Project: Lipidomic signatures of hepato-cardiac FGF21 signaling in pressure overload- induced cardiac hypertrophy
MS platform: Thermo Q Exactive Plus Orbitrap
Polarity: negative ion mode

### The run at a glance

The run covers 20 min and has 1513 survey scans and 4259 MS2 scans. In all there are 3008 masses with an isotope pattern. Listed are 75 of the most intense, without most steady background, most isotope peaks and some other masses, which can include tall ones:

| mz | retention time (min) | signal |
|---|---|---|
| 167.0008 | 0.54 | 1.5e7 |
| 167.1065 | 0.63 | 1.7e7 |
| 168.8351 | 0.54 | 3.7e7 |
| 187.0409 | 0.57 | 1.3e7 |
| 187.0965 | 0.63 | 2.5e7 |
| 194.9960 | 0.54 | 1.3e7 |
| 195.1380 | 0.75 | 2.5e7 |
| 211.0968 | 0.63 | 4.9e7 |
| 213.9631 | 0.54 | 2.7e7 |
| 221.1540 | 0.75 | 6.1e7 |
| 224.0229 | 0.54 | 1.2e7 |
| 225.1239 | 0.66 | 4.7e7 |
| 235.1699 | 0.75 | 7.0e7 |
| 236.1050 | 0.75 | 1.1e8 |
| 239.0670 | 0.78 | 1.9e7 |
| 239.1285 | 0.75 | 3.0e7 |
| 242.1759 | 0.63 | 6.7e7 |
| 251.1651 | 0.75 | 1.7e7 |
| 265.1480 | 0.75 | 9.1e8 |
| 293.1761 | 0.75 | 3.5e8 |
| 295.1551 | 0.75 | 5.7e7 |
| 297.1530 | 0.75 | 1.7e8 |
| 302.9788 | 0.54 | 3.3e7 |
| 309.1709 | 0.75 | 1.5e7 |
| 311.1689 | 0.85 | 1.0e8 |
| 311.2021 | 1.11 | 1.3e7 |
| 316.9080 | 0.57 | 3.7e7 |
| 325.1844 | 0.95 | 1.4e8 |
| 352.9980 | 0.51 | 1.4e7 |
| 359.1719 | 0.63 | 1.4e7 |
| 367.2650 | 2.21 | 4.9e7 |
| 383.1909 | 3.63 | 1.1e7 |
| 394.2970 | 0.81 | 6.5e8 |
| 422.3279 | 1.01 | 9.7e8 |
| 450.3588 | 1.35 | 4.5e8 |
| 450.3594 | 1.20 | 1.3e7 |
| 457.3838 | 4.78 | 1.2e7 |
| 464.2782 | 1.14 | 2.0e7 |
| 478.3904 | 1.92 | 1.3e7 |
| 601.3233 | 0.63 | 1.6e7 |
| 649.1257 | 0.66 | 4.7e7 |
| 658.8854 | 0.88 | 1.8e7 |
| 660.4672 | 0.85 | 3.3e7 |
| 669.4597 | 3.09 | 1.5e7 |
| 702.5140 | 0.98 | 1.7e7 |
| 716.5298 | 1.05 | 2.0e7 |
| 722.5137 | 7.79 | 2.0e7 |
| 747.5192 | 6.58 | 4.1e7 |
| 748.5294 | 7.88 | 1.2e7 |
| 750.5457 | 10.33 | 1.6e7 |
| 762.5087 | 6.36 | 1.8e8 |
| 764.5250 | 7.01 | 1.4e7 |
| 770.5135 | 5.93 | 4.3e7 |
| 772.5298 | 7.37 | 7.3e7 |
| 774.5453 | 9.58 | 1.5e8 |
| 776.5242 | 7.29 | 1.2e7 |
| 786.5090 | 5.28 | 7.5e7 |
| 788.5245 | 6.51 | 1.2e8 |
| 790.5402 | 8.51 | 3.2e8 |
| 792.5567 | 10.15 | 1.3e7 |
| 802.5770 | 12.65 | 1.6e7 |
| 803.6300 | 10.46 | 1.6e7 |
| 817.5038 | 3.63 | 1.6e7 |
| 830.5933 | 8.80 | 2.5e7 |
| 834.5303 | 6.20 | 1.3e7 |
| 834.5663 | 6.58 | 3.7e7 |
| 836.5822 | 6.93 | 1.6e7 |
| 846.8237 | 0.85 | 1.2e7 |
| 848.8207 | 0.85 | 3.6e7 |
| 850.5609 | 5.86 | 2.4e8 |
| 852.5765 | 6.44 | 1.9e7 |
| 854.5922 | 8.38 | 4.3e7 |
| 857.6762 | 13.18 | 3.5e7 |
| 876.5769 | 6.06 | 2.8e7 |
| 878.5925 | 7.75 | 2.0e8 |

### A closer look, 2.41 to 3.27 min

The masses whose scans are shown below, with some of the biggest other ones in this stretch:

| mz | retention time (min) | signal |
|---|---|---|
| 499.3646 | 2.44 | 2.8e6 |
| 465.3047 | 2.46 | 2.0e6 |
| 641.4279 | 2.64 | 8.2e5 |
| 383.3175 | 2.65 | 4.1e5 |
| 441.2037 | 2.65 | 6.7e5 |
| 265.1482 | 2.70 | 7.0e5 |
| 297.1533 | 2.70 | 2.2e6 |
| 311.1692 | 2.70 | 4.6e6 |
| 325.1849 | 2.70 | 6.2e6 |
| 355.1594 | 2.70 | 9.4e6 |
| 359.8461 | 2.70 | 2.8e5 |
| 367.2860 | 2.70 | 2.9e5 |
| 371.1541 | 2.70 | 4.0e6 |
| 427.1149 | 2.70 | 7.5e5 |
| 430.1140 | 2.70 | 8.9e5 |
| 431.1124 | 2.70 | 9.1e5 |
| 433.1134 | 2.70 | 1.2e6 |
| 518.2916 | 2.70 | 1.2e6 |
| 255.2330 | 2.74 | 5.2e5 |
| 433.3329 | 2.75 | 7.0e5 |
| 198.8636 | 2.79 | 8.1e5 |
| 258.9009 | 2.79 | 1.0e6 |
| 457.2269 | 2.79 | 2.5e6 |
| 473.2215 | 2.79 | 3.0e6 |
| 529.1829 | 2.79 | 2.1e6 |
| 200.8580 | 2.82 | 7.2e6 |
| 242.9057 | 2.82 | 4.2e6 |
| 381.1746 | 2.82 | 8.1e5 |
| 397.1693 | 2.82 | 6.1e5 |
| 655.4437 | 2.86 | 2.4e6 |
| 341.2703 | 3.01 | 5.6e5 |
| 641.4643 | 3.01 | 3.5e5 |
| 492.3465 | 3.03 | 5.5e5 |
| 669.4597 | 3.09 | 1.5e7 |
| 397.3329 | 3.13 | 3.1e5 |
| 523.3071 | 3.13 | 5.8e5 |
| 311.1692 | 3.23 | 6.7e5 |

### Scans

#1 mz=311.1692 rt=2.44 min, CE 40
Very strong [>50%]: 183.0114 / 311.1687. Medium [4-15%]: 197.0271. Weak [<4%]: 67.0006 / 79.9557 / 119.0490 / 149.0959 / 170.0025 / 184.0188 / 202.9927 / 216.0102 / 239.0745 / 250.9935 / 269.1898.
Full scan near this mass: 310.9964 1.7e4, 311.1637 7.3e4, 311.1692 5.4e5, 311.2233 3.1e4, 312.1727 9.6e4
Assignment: Likely formula C17H28O3S ([M-H]-, ion C17H27O3S-). Class: Benzene and substituted derivatives.
Ranked candidates for C17H28O3S [M-H]-: 4-undecan-3-ylbenzenesulfonic acid, CCCCCCCCC(CC)c1ccc(S(=O)(=O)O)cc1 13%; 4-undecan-6-ylbenzenesulfonic acid, CCCCCC(CCCCC)c1ccc(S(=O)(=O)O)cc1 11%; C11-LAS, CCCCCCC(CCCC)c1ccc(S(=O)(=O)O)cc1 7%; 4-undecan-2-ylbenzenesulfonic acid, CCCCCCCCCC(C)c1ccc(S(=O)(=O)O)cc1 7%; none of these 62%
Fragment ions: 311.1687 precursor; 197.0271 C9H9O3S-; 183.0114 C8H7O3S-

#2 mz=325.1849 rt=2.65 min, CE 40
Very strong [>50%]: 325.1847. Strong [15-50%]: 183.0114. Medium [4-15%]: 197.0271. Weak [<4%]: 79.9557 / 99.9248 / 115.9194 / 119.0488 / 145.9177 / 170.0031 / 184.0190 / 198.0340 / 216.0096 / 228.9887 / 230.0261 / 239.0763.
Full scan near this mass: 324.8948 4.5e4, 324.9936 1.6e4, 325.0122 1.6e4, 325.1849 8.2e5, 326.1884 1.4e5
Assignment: Likely formula C18H30O3S ([M-H]-, ion C18H29O3S-).
Ranked candidates for C18H30O3S [M-H]-: 4-dodecan-3-ylbenzenesulfonic acid, CCCCCCCCCC(CC)c1ccc(S(=O)(=O)O)cc1 14%; 4-dodecan-6-ylbenzenesulfonic acid, CCCCCCC(CCCCC)c1ccc(S(=O)(=O)O)cc1 7%; 3-dodecan-3-ylbenzenesulfonic acid, CCCCCCCCCC(CC)c1cccc(S(=O)(=O)O)c1 5%; 4-dodecan-2-ylbenzenesulfonic acid, CCCCCCCCCCC(C)c1ccc(S(=O)(=O)O)cc1 5%; none of these 69%
Fragment ions: 325.1847 precursor; 197.0271 C9H9O3S-; 183.0114 C8H7O3S-

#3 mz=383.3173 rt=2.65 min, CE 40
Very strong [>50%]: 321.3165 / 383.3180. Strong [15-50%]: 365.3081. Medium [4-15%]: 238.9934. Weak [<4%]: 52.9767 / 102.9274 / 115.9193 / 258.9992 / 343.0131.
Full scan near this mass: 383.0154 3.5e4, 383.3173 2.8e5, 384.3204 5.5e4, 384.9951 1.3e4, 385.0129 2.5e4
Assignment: Likely formula C23H44O4 ([M-H]-, ion C23H43O4-).
Fragment ions: 383.3180 precursor; 321.3165 C22H41O-

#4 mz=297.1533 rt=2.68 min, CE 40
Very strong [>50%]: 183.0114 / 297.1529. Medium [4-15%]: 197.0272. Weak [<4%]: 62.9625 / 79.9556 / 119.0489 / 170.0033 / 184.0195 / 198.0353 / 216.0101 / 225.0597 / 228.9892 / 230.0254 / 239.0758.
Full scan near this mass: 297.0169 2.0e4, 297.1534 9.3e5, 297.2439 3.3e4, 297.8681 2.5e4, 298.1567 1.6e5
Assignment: Likely formula C16H26O3S ([M-H]-, ion C16H25O3S-).
Ranked candidates for C16H26O3S [M-H]-: 4-decan-3-ylbenzenesulfonic acid, CCCCCCCC(CC)c1ccc(S(=O)(=O)O)cc1 19%; 4-decan-2-ylbenzenesulfonic acid, CCCCCCCCC(C)c1ccc(S(=O)(=O)O)cc1 7%; 4-decylbenzenesulfonic acid, CCCCCCCCCCc1ccc(S(=O)(=O)O)cc1 5%; 4-decan-5-ylbenzenesulfonic acid, CCCCCC(CCCC)c1ccc(S(=O)(=O)O)cc1 4%; C10-LAS, CCCCCCC(CCC)c1ccc(S(=O)(=O)O)cc1 4%; none of these 61%
Fragment ions: 297.1529 precursor; 197.0272 C9H9O3S-; 183.0114 C8H7O3S-

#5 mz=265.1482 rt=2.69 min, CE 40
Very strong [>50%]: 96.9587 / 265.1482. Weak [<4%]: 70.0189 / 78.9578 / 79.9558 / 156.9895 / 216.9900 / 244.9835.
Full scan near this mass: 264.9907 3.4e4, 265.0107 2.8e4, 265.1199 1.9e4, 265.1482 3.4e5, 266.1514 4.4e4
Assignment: Tentative composition C12H25O4S-. This spectrum alone may not be enough to confirm it.

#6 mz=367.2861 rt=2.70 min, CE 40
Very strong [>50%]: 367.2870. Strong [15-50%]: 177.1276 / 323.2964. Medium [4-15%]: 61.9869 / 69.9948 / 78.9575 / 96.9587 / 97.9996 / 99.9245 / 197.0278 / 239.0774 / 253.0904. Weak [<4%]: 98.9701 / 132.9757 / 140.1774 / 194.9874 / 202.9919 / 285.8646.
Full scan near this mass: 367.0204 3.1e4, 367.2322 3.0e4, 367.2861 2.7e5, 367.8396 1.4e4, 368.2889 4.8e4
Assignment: Composition C22H39O4-; not identified further.

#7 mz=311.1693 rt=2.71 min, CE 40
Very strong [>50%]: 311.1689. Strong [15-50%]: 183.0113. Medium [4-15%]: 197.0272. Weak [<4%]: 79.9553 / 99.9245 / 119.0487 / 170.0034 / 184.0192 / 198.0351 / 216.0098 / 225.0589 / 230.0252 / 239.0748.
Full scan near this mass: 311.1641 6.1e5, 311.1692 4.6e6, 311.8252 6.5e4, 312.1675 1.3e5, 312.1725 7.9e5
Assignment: Likely formula C17H28O3S ([M-H]-, ion C17H27O3S-). Class: Benzene and substituted derivatives.
Ranked candidates for C17H28O3S [M-H]-: 4-undecan-3-ylbenzenesulfonic acid, CCCCCCCCC(CC)c1ccc(S(=O)(=O)O)cc1 13%; 4-undecan-6-ylbenzenesulfonic acid, CCCCCC(CCCCC)c1ccc(S(=O)(=O)O)cc1 11%; C11-LAS, CCCCCCC(CCCC)c1ccc(S(=O)(=O)O)cc1 7%; 4-undecan-2-ylbenzenesulfonic acid, CCCCCCCCCC(C)c1ccc(S(=O)(=O)O)cc1 7%; none of these 62%
Fragment ions: 311.1689 precursor; 197.0272 C9H9O3S-; 183.0113 C8H7O3S-

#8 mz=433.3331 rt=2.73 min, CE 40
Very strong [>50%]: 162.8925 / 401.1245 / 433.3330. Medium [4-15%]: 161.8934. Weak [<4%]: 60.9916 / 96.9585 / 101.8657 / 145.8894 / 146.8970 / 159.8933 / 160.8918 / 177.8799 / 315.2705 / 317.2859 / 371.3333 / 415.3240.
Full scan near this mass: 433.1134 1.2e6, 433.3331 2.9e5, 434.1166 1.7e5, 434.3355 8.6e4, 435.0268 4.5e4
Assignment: Tentative composition C27H45O4-. Some main peaks are unassigned, so the spectrum may be mixed. The spectrum may be mixed.

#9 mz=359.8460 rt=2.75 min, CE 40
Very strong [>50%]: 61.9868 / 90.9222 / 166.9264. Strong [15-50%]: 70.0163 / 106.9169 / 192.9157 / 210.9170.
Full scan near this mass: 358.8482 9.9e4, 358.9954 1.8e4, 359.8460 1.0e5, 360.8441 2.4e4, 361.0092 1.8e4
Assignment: Reads as inorganic or metal-containing ion.

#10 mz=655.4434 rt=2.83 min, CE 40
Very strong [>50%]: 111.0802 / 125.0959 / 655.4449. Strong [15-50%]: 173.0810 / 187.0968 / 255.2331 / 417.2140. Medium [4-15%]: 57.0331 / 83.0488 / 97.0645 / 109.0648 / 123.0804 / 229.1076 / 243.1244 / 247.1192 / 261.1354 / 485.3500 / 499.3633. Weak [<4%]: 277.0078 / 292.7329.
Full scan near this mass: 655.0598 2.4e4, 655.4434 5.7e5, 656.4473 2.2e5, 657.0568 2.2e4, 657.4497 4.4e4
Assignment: Composition C36H63O10-; not identified further.

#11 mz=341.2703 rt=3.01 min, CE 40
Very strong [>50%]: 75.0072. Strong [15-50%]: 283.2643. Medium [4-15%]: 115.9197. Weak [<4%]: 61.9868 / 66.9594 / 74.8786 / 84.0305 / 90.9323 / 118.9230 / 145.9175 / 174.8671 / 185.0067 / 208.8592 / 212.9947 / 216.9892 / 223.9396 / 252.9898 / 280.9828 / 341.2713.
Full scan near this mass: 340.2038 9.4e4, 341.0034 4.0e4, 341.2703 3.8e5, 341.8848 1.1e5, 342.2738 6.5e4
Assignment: Composition C20H37O4-; not identified further. Some main peaks are unassigned, so the spectrum may be mixed.

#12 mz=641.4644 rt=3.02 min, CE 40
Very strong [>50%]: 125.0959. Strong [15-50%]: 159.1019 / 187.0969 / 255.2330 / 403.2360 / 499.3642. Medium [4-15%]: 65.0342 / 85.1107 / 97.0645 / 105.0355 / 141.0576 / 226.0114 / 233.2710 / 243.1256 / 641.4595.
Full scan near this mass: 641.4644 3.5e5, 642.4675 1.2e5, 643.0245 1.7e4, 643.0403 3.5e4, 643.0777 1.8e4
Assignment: Composition C36H65O9-; not identified further.

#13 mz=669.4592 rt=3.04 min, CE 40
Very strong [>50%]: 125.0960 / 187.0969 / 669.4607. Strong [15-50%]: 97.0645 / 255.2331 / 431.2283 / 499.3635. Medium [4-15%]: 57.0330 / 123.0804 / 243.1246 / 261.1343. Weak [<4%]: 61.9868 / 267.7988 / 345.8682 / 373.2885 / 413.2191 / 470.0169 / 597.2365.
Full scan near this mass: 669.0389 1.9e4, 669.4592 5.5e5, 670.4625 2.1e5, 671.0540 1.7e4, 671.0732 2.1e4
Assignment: Composition C37H65O10-; not identified further.
Fragment ions: 669.4607 precursor; 499.3635 C28H51O7-; 431.2283 C21H35O9-; 261.1343 C12H21O6-; 255.2331 C16H31O2-; 187.0969 C9H15O4-

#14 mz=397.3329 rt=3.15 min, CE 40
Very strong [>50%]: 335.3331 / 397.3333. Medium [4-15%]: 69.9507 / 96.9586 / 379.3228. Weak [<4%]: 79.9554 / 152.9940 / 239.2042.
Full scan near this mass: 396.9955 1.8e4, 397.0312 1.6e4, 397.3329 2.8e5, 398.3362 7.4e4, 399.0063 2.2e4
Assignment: Composition C24H45O4-; not identified further.

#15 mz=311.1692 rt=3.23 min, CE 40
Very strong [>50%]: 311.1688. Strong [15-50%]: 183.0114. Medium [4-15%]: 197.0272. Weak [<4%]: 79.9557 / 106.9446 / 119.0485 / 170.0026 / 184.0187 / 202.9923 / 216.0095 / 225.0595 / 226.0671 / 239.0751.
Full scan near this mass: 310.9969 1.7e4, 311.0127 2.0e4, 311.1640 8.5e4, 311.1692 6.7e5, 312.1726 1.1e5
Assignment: Likely formula C17H28O3S ([M-H]-, ion C17H27O3S-). Class: Benzene and substituted derivatives.
Ranked candidates for C17H28O3S [M-H]-: 4-undecan-3-ylbenzenesulfonic acid, CCCCCCCCC(CC)c1ccc(S(=O)(=O)O)cc1 13%; 4-undecan-6-ylbenzenesulfonic acid, CCCCCC(CCCCC)c1ccc(S(=O)(=O)O)cc1 11%; C11-LAS, CCCCCCC(CCCC)c1ccc(S(=O)(=O)O)cc1 7%; 4-undecan-2-ylbenzenesulfonic acid, CCCCCCCCCC(C)c1ccc(S(=O)(=O)O)cc1 7%; none of these 62%
Fragment ions: 311.1688 precursor; 197.0272 C9H9O3S-; 183.0114 C8H7O3S-

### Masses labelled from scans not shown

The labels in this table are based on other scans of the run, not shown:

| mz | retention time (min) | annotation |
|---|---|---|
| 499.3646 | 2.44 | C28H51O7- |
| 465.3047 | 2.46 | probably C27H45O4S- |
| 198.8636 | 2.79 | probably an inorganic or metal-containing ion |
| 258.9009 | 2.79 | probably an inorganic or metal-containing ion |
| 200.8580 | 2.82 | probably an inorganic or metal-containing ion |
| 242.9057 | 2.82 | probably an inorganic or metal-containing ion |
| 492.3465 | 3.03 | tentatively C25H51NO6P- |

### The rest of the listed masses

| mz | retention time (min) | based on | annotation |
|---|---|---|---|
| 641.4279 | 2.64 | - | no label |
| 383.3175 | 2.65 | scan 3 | probably C23H44O4 [M-H]- |
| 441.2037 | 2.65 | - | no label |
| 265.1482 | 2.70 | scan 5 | tentatively C12H25O4S- |
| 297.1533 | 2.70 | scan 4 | probably C16H26O3S [M-H]- |
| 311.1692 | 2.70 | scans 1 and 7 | probably C17H28O3S [M-H]- |
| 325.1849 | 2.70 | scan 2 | probably C18H30O3S [M-H]- |
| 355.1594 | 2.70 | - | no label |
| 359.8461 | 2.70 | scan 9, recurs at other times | probably an inorganic or metal-containing ion (perhaps background, or a peak's tail) |
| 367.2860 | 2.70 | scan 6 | probably C22H39O4- |
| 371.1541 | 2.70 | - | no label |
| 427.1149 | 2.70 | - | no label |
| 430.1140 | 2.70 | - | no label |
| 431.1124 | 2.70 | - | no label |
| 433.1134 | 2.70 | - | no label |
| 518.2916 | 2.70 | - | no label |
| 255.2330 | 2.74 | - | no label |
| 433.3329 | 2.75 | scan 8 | tentatively C27H45O4- (the spectrum may be mixed) |
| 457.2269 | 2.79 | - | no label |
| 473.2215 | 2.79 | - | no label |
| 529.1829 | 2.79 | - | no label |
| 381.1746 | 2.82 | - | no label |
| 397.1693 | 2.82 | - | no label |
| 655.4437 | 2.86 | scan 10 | probably C36H63O10- |
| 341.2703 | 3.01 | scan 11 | probably C20H37O4- (the spectrum may be mixed) |
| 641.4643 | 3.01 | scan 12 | probably C36H65O9- |
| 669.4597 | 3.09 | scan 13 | C37H65O10- |
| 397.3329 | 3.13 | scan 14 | probably C24H45O4- |
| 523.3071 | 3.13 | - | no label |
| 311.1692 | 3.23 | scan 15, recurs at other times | probably C17H28O3S [M-H]- (perhaps background, or a peak's tail) |